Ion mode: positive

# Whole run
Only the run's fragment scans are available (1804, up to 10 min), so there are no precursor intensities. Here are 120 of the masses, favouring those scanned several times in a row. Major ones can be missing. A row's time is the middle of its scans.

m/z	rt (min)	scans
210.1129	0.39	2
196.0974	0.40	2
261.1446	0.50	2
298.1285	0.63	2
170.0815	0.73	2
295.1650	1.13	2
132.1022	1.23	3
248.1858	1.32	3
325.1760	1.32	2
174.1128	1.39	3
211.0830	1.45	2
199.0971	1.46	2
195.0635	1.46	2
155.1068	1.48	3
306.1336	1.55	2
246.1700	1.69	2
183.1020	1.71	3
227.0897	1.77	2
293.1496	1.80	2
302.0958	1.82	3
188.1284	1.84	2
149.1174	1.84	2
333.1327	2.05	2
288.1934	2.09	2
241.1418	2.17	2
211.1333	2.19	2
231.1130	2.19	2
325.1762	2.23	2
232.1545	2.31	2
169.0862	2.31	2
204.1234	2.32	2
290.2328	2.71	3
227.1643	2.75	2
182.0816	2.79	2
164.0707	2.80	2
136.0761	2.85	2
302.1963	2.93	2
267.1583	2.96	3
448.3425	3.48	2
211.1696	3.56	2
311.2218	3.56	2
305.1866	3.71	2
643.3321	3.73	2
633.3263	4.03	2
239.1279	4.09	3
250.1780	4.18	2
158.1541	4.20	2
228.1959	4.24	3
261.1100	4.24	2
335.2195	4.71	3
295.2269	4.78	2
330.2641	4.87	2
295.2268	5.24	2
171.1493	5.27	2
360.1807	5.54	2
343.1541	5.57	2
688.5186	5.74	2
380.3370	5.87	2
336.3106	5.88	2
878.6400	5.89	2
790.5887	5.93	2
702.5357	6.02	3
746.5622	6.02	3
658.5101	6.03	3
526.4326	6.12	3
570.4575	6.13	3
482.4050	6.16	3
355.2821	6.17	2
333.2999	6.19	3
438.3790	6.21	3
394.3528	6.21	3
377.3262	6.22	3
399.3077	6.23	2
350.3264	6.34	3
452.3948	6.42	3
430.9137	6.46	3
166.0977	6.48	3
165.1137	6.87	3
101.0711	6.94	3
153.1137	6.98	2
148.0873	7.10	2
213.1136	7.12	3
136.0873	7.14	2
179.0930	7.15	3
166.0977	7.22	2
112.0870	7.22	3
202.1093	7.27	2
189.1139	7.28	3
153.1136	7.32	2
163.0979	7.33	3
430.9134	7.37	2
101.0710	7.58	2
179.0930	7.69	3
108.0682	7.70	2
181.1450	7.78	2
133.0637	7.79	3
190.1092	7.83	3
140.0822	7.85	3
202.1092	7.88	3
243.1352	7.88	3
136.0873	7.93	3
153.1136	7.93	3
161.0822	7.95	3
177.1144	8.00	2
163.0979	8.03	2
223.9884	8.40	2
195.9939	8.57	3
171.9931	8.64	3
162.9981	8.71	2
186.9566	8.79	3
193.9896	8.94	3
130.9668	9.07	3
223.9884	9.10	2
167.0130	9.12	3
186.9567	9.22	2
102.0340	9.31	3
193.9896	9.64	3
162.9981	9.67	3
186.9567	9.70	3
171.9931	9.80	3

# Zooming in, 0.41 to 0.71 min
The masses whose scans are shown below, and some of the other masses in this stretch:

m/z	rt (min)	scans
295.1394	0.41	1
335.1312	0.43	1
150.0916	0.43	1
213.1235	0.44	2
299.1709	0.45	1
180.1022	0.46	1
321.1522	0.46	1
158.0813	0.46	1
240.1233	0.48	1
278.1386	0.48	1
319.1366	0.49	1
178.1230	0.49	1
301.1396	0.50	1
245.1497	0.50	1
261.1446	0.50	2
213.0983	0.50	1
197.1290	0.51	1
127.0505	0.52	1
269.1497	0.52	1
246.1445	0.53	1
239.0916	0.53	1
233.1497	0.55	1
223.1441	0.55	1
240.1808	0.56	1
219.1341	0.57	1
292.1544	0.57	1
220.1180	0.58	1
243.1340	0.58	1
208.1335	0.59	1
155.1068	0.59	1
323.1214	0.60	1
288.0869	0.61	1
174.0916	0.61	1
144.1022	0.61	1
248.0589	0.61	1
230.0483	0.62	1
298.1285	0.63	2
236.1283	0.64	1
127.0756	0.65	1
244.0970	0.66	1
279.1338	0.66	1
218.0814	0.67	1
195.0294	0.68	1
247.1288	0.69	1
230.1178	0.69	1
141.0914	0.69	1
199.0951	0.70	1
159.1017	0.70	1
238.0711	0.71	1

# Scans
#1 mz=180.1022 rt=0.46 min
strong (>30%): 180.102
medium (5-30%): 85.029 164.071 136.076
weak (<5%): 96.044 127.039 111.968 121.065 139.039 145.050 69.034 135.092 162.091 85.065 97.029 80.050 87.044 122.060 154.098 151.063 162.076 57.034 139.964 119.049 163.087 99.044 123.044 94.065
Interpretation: Mass differences fit H2O to 162.091. Candidate ion formulas, none certain: C10H14NO2+, score 0.84. Top candidate: [M+H]+ of C10H13NO2. Under C10H14NO2+: assigned product ions: 164.071 C9H10NO2+, 162.091 C10H12NO+, 136.076 C8H10NO+, 123.044 C7H7O2+, 122.060 C7H8NO+, 121.065 C8H9O+, 119.049 C8H7O+, 99.044 C5H7O2+, 97.029 C5H5O2+, 96.044 C5H6NO+, 94.065 C6H8N+, 87.044 C4H7O2+, 85.065 C5H9O+, 85.029 C4H5O2+, 80.050 C5H6N+, 69.034 C4H5O+, 57.034 C3H5O+. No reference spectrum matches.

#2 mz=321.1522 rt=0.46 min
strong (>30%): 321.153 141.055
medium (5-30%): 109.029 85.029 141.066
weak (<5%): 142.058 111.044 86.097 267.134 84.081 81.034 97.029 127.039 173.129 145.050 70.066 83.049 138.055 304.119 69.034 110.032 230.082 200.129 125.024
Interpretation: Fragments with one fitting formula: 173.129 C8H17N2O2+, 141.066 C6H9N2O2+, 141.055 C7H9O3+, 138.055 C7H8NO2+, 127.039 C6H7O3+, 111.044 C6H7O2+, 109.029 C6H5O2+, 97.029 C5H5O2+, 86.097 C5H12N+, 85.029 C4H5O2+, 84.081 C5H10N+, 83.049 C5H7O+, 81.034 C5H5O+, 70.066 C4H8N+, 69.034 C4H5O+. Formula: undetermined. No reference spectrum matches.

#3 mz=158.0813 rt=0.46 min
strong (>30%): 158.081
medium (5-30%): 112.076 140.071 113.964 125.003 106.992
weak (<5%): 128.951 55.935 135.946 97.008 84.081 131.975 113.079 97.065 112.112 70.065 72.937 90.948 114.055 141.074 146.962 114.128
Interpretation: Ion C7H12NO3+, likely [M+H]+ of C7H11NO3; structure open.
Peak formulas, by exact mass:
  70.065 = C4H8N+ (C3H4O3 lost)
  84.081 = C5H10N+ (C2H2O3 lost)
  97.065 = C6H9O+ (CH3NO2 lost)
  112.076 = C6H10NO+ (CH2O2 lost)
  114.055 = C5H8NO2+ (C2H4O lost)
  140.071 = C7H10NO2+ (H2O lost)
  158.081 = precursor

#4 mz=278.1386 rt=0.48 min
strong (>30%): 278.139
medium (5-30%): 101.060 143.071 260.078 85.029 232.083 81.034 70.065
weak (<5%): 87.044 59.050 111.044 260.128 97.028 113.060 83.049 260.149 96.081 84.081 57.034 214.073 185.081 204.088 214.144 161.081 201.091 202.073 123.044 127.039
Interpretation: Ion C15H20NO4+, likely [M+H]+ of C15H19NO4; structure open.
Peak formulas, by exact mass:
  57.034 = C3H5O+
  59.050 = C3H7O+
  70.065 = C4H8N+
  81.034 = C5H5O+
  83.049 = C5H7O+
  84.081 = C5H10N+
  85.029 = C4H5O2+
  87.044 = C4H7O2+
  96.081 = C6H10N+
  97.028 = C5H5O2+
  101.060 = C5H9O2+
  111.044 = C6H7O2+
  113.060 = C6H9O2+
  123.044 = C7H7O2+
  127.039 = C6H7O3+
  143.071 = C7H11O3+
  161.081 = C7H13O4+
  185.081 = C9H13O4+ (C6H7N lost)
  201.091 = C13H13O2+ (C2H7NO2 lost)
  260.128 = C15H18NO3+ (H2O lost)
  278.139 = precursor

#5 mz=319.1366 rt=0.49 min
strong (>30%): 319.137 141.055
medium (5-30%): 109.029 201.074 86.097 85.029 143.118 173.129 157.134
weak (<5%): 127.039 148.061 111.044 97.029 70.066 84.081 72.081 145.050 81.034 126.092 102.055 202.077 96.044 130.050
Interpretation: Fragments with one fitting formula: 173.129 C8H17N2O2+, 157.134 C8H17N2O+, 148.061 C5H10NO4+, 143.118 C7H15N2O+, 141.055 C7H9O3+, 127.039 C6H7O3+, 126.092 C7H12NO+, 111.044 C6H7O2+, 109.029 C6H5O2+, 97.029 C5H5O2+, 86.097 C5H12N+, 85.029 C4H5O2+, 84.081 C5H10N+, 81.034 C5H5O+, 72.081 C4H10N+, 70.066 C4H8N+. Possible markers: 86.097 (leucine or isoleucine immonium). Formula: undetermined. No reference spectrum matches.

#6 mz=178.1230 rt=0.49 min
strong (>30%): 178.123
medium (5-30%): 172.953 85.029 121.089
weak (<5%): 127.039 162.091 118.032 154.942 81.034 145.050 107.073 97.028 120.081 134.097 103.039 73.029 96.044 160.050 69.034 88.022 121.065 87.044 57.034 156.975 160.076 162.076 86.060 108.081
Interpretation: Fragments with one fitting formula: 134.097 C9H12N+, 121.065 C8H9O+, 120.081 C8H10N+, 108.081 C7H10N+, 96.044 C5H6NO+, 86.060 C4H8NO+, 81.034 C5H5O+, 69.034 C4H5O+, 57.034 C3H5O+. Possible markers: 120.081 (phenylalanine immonium). Formula: undetermined. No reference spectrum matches.

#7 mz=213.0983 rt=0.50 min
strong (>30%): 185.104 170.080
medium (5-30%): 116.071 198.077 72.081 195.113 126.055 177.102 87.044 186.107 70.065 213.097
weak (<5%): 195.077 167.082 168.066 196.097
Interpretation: [M+H]+ of C8H12N4O3; best candidate, uncertain: CN(C=O)c1c(N)n(C)c(=O)n(C)c1=O. Likely class: Diazines.
Peak formulas, by exact mass:
  70.065 = C4H8N+
  72.081 = C4H10N+
  87.044 = C4H7O2+
  116.071 = C5H10NO2+ (C3H3N3O lost)
  126.055 = C6H8NO2+ (C2H5N3O lost)
  170.080 = C6H10N4O2+•
  185.104 = C7H13N4O2+ (CO lost)
  213.097 = precursor
Candidates for C8H12N4O3 [M+H]+, with the chance of each:
  CN(C=O)c1c(N)n(C)c(=O)n(C)c1=O 62%
  not listed 38%

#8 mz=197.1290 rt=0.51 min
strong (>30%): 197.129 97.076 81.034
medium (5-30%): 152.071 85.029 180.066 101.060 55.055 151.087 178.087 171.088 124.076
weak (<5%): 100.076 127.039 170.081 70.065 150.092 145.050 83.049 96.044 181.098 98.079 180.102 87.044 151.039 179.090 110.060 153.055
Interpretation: Ion formula probably C10H17N2O2+.
Peak formulas, by exact mass:
  55.055 = C4H7+
  70.065 = C4H8N+
  81.034 = C5H5O+
  83.049 = C5H7O+
  85.029 = C4H5O2+
  87.044 = C4H7O2+
  96.044 = C5H6NO+
  97.076 = C5H9N2+
  100.076 = C5H10NO+ (C5H7NO lost)
  101.060 = C5H9O2+ (C5H8N2 lost)
  110.060 = C6H8NO+ (C4H9NO lost)
  124.076 = C7H10NO+ (C3H7NO lost)
  150.092 = C9H12NO+ (CH5NO lost)
  151.087 = C8H11N2O+ (C2H6O lost)
  152.071 = C8H10NO2+ (C2H7N lost)
  180.102 = C10H14NO2+ (NH3 lost)
  181.098 = C9H13N2O2+ (CH4 lost)
  197.129 = precursor

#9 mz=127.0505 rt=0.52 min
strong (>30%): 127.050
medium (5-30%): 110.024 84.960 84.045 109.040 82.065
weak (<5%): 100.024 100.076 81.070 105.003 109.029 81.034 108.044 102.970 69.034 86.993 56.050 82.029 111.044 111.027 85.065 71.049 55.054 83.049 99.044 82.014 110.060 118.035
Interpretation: [M+H]+ of C5H6N2O2, probably Thymine, Cc1cnc(O)nc1O. Likely class: Diazines.
Peak formulas, by exact mass:
  55.054 = C4H7+ (CN2O2 lost)
  56.050 = C3H6N+ (C2HNO2 lost)
  69.034 = C4H5O+ (CH2N2O lost)
  71.049 = C4H7O+ (CN2O lost)
  82.029 = C4H4NO+ (CH3NO lost)
  84.045 = C4H6NO+ (HNCO lost)
  109.040 = C5H5N2O+ (H2O lost)
  110.024 = C5H4NO2+ (NH3 lost)
  127.050 = precursor
Candidates for C5H6N2O2 [M+H]+, with the chance of each:
  Thymine, Cc1cnc(O)nc1O 85%
  not listed 15%

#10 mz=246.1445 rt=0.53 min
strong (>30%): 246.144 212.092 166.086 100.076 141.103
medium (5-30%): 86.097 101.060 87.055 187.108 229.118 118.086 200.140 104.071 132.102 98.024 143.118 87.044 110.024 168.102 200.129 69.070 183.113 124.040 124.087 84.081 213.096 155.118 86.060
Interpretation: Ion C10H20N3O4+, likely [M+H]+ of C10H19N3O4; structure open. Likely class: Carboxylic acids and derivatives.
Peak formulas, by exact mass:
  69.070 = C5H9+
  84.081 = C5H10N+
  86.060 = C4H8NO+
  86.097 = C5H12N+
  87.044 = C4H7O2+
  87.055 = C3H7N2O+
  98.024 = C4H4NO2+
  100.076 = C5H10NO+
  101.060 = C5H9O2+
  104.071 = C4H10NO2+
  110.024 = C5H4NO2+
  118.086 = C5H12NO2+
  124.040 = C6H6NO2+
  124.087 = C6H10N3+
  132.102 = C6H14NO2+
  141.103 = C7H13N2O+
  143.118 = C7H15N2O+
  155.118 = C8H15N2O+ (C2H5NO3 lost)
  166.086 = C9H12NO2+
  168.102 = C9H14NO2+ (CH6N2O2 lost)
  183.113 = C9H15N2O2+ (CH5NO2 lost)
  187.108 = C8H15N2O3+ (C2H5NO lost)
  200.140 = C9H18N3O2+ (CH2O2 lost)
  229.118 = C10H17N2O4+ (NH3 lost)
  246.144 = precursor
Candidates for C10H19N3O4 [M+H]+, with the chance of each:
  Asparaginyl-Isoleucine, CCC(C)C(NC(=O)C(N)CC(N)=O)C(=O)O 6%
  Asn-Leu, CC(C)CC(NC(=O)C(N)CC(N)=O)C(=O)O 5%
  not listed 89%

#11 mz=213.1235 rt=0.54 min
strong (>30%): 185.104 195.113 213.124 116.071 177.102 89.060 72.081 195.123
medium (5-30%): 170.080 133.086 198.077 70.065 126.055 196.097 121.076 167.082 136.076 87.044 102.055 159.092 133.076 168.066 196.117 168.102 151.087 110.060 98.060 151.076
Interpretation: Ion C10H17N2O3+, likely [M+H]+ of C10H16N2O3; structure open.
Peak formulas, by exact mass:
  70.065 = C4H8N+
  72.081 = C4H10N+
  87.044 = C4H7O2+
  89.060 = C4H9O2+
  98.060 = C5H8NO+
  102.055 = C4H8NO2+
  110.060 = C6H8NO+
  116.071 = C5H10NO2+ (C5H7NO lost)
  121.076 = C7H9N2+ (C3H8O3 lost)
  126.055 = C6H8NO2+ (C4H9NO lost)
  133.076 = C8H9N2+
  133.086 = C6H13O3+ (C4H4N2 lost)
  136.076 = C8H10NO+ (C2H7NO2 lost)
  151.076 = C9H11O2+ (CH6N2O lost)
  151.087 = C8H11N2O+ (C2H6O2 lost)
  159.092 = C10H11N2+ (3 H2O lost)
  167.082 = C8H11N2O2+ (C2H6O lost)
  168.066 = C8H10NO3+ (C2H7N lost)
  168.102 = C9H14NO2+ (CH3NO lost)
  177.102 = C10H13N2O+ (2 H2O lost)
  195.113 = C10H15N2O2+ (H2O lost)
  196.097 = C10H14NO3+ (NH3 lost)
  213.124 = precursor
Candidates for C10H16N2O3 [M+H]+, with the chance of each:
  OCCc1cnc(CCO)c(CCO)n1 (in silico) 16%
  not listed 84%

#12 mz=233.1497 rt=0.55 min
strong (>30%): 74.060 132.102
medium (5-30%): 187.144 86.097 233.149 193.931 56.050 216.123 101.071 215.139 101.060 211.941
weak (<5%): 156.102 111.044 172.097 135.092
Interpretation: Ion C10H21N2O4+, likely [M+H]+ of C10H20N2O4; structure open. Likely class: Carboxylic acids and derivatives.
Peak formulas, by exact mass:
  56.050 = C3H6N+
  74.060 = C3H8NO+
  86.097 = C5H12N+
  101.060 = C5H9O2+
  101.071 = C4H9N2O+
  111.044 = C6H7O2+
  132.102 = C6H14NO2+
  135.092 = C8H11N2+
  156.102 = C8H14NO2+ (C2H7NO2 lost)
  172.097 = C8H14NO3+ (C2H7NO lost)
  187.144 = C9H19N2O2+ (CH2O2 lost)
  215.139 = C10H19N2O3+ (H2O lost)
  216.123 = C10H18NO4+ (NH3 lost)
  233.149 = precursor

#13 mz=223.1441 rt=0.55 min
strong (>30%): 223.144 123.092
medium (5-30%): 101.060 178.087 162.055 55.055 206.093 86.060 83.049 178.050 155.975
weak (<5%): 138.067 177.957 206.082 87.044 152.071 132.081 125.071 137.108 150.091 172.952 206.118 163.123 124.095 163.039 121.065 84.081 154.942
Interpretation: Composition C12H19N2O2+; not identified further. A better scan would help confirm this.
Peak formulas, by exact mass:
  55.055 = C4H7+
  83.049 = C5H7O+
  84.081 = C5H10N+
  86.060 = C4H8NO+
  87.044 = C4H7O2+
  101.060 = C5H9O2+
  121.065 = C8H9O+
  123.092 = C7H11N2+
  125.071 = C6H9N2O+ (C6H10O lost)
  132.081 = C9H10N+ (C3H9NO2 lost)
  137.108 = C8H13N2+ (C4H6O2 lost)
  150.091 = C9H12NO+ (C3H7NO lost)
  152.071 = C8H10NO2+ (C4H9N lost)
  163.123 = C10H15N2+ (C2H4O2 lost)
  178.087 = C10H12NO2+ (C2H7N lost)
  206.118 = C12H16NO2+ (NH3 lost)
  223.144 = precursor

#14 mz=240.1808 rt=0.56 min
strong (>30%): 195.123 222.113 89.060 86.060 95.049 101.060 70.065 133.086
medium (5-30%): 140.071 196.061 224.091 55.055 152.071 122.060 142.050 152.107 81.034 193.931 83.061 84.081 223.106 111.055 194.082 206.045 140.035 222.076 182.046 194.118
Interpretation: Composition C10H26NO5+; not identified further. A better scan would help confirm this.

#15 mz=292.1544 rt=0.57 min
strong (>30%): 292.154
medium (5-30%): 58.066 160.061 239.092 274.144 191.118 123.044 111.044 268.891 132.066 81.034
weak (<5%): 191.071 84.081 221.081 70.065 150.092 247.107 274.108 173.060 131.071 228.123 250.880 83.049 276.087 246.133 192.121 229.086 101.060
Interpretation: Ion formula probably C16H22NO4+. A better scan would help confirm this.
Peak formulas, by exact mass:
  58.066 = C3H8N+
  70.065 = C4H8N+
  81.034 = C5H5O+
  83.049 = C5H7O+
  84.081 = C5H10N+
  101.060 = C5H9O2+
  111.044 = C6H7O2+
  123.044 = C7H7O2+
  131.071 = C6H11O3+
  132.066 = C5H10NO3+
  150.092 = C9H12NO+
  160.061 = C6H10NO4+
  173.060 = C11H9O2+
  191.071 = C11H11O3+
  221.081 = C12H13O4+ (C4H9N lost)
  228.123 = C11H18NO4+ (C5H4 lost)
  229.086 = C14H13O3+
  274.144 = C16H20NO3+ (H2O lost)
  292.154 = precursor

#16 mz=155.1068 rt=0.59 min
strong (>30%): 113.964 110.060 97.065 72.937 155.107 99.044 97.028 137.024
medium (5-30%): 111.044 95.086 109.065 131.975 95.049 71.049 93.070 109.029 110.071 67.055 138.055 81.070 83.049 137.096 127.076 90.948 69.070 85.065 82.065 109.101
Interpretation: Ion C9H15O2+, likely [M+H]+ of C9H14O2; structure open.

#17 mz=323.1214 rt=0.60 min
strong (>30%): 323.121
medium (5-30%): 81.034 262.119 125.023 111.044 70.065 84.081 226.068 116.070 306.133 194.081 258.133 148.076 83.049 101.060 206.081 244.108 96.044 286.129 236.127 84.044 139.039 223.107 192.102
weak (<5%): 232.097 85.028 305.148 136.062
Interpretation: Ion formula probably C13H20N2NaO6+. This ion alone may not settle the call.
Peak formulas, by exact mass:
  70.065 = C4H8N+
  81.034 = C5H5O+
  83.049 = C5H7O+
  84.044 = C4H6NO+
  84.081 = C5H10N+
  85.028 = C4H5O2+
  96.044 = C5H6NO+
  101.060 = C5H9O2+
  111.044 = C6H7O2+
  116.070 = C5H10NO2+
  125.023 = C6H5O3+
  139.039 = C7H7O3+
  148.076 = C9H10NO+
  192.102 = C11H14NO2+
  194.081 = C10H12NO3+
  206.081 = C11H12NO3+
  226.068 = C8H13NNaO5+ (C5H7NO lost)
  232.097 = C13H14NO3+
  258.133 = C12H20NO5+ (CNNaO lost)
  286.129 = C13H20NO6+ (NNa lost)
  323.121 = precursor

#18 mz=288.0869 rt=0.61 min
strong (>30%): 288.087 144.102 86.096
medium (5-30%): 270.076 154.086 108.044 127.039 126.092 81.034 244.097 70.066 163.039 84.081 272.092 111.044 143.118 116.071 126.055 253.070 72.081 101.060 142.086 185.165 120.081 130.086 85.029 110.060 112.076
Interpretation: Ion C15H14NO5+, likely [M+H]+ of C15H13NO5; structure open.
Peak formulas, by exact mass:
  70.066 = C4H8N+
  81.034 = C5H5O+
  85.029 = C4H5O2+
  101.060 = C5H9O2+
  108.044 = C6H6NO+
  110.060 = C6H8NO+
  111.044 = C6H7O2+
  120.081 = C8H10N+
  126.055 = C6H8NO2+
  127.039 = C6H7O3+
  163.039 = C9H7O3+
  244.097 = C14H14NO3+ (CO2 lost)
  270.076 = C15H12NO4+ (H2O lost)
  288.087 = precursor
Candidates for C15H13NO5 [M+H]+, with the chance of each:
  N,3-bis(3,4-dihydroxyphenyl)prop-2-enamide, O=C(C=Cc1ccc(O)c(O)c1)Nc1ccc(O)c(O)c1 18%
  not listed 82%

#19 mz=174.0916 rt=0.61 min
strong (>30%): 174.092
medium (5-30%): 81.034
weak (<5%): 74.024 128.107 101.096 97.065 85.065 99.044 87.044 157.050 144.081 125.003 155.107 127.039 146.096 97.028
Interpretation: Ion formula probably C11H12NO+. A better scan would help confirm this.
Peak formulas, by exact mass:
  81.034 = C5H5O+ (C6H7N lost)
  85.065 = C5H9O+ (C6H3N lost)
  97.065 = C6H9O+ (C5H3N lost)
  144.081 = C10H10N+ (CH2O lost)
  146.096 = C10H12N+ (CO lost)
  174.092 = precursor

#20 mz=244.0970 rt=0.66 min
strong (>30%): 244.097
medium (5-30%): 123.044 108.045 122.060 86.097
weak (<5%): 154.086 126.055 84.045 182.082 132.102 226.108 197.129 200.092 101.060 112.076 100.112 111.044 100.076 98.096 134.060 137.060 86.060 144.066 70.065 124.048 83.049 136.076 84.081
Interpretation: Ion C14H14NO3+, likely [M+H]+ of C14H13NO3; structure open.
Peak formulas, by exact mass:
  70.065 = C4H8N+
  83.049 = C5H7O+
  84.045 = C4H6NO+
  86.060 = C4H8NO+
  101.060 = C5H9O2+
  108.045 = C6H6NO+
  111.044 = C6H7O2+
  112.076 = C6H10NO+
  122.060 = C7H8NO+
  123.044 = C7H7O2+
  126.055 = C6H8NO2+
  134.060 = C8H8NO+
  136.076 = C8H10NO+
  137.060 = C8H9O2+
  144.066 = C6H10NO3+
  244.097 = precursor

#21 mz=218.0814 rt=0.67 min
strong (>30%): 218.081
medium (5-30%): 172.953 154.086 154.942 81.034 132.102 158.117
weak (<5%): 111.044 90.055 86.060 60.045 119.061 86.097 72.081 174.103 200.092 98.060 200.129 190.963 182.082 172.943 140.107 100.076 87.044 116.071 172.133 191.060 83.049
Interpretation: Ion formula probably C12H12NO3+. Possibly formed in the source.

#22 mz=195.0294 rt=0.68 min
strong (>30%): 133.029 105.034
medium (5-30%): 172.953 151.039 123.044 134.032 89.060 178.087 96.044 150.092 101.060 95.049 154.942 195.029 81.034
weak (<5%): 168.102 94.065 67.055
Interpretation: Mass differences fit CO2 to 151.039. Candidate ion formulas, none certain: C9H7O5+, score 0.86. Top candidate: [M+H]+ of C9H6O5. Under C9H7O5+: assigned product ions: 151.039 C8H7O3+, 133.029 C8H5O2+, 123.044 C7H7O2+, 105.034 C7H5O+, 95.049 C6H7O+, 81.034 C5H5O+. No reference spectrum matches.

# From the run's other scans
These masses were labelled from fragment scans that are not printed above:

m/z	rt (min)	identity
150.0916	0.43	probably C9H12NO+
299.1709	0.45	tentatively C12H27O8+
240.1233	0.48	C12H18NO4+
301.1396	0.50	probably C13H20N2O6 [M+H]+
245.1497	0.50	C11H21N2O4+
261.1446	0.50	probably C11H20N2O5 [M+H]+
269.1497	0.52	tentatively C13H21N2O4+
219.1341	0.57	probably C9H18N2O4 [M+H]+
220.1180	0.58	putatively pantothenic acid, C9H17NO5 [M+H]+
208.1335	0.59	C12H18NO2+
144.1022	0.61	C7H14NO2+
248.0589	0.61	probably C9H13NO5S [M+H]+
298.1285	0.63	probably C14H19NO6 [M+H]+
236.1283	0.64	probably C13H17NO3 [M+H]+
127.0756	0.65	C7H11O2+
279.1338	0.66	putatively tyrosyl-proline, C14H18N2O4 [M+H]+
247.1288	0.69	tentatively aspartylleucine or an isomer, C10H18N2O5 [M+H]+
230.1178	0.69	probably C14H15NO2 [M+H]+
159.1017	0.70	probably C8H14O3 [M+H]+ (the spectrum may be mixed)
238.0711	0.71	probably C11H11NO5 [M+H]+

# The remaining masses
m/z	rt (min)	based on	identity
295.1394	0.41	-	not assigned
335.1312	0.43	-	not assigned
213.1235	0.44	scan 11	probably C10H16N2O3 [M+H]+
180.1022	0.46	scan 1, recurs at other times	not assigned (perhaps background, or a peak's tail)
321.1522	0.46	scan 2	not assigned
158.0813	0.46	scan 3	probably C7H11NO3 [M+H]+
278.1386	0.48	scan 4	probably C15H19NO4 [M+H]+
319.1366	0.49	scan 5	not assigned
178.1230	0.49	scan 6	not assigned
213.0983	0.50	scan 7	tentatively CN(C=O)c1c(N)n(C)c(=O)n(C)c1=O, C8H12N4O3 [M+H]+
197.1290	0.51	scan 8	tentatively C10H17N2O2+
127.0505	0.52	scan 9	likely Thymine, C5H6N2O2 [M+H]+
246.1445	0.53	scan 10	probably C10H19N3O4 [M+H]+
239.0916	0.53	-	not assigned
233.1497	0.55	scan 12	probably C10H20N2O4 [M+H]+
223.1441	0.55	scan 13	probably C12H19N2O2+
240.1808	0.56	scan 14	probably C10H26NO5+
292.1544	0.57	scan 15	tentatively C16H22NO4+
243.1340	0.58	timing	probably [M+H-H2O]+ of the molecule that gives 261.1446 (C11H20N2O5)
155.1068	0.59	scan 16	probably C9H14O2 [M+H]+
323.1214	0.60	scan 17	tentatively C13H20N2NaO6+
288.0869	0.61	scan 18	probably C15H13NO5 [M+H]+
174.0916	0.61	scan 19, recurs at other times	tentatively C11H12NO+ (perhaps background, or a peak's tail)
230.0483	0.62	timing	probably [M+H-H2O]+ of the molecule that gives 248.0589 (C9H13NO5S)
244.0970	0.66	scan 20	probably C14H13NO3 [M+H]+
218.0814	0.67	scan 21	tentatively C12H12NO3+
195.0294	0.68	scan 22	not assigned
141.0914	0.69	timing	probably [M+H-H2O]+ of the molecule that gives 159.1017 (C8H14O3)
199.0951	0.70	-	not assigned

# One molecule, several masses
- At 0.50 min, 2 masses probably come from one molecule, C11H20N2O5: 261.1446 [M+H]+ and 243.1340 [M+H-H2O]+.
- At 0.61 min, 2 masses probably come from one molecule, C9H13NO5S: 248.0589 [M+H]+ and 230.0483 [M+H-H2O]+.
- At 0.70 min, 2 masses probably come from one molecule, C8H14O3: 159.1017 [M+H]+ and 141.0914 [M+H-H2O]+.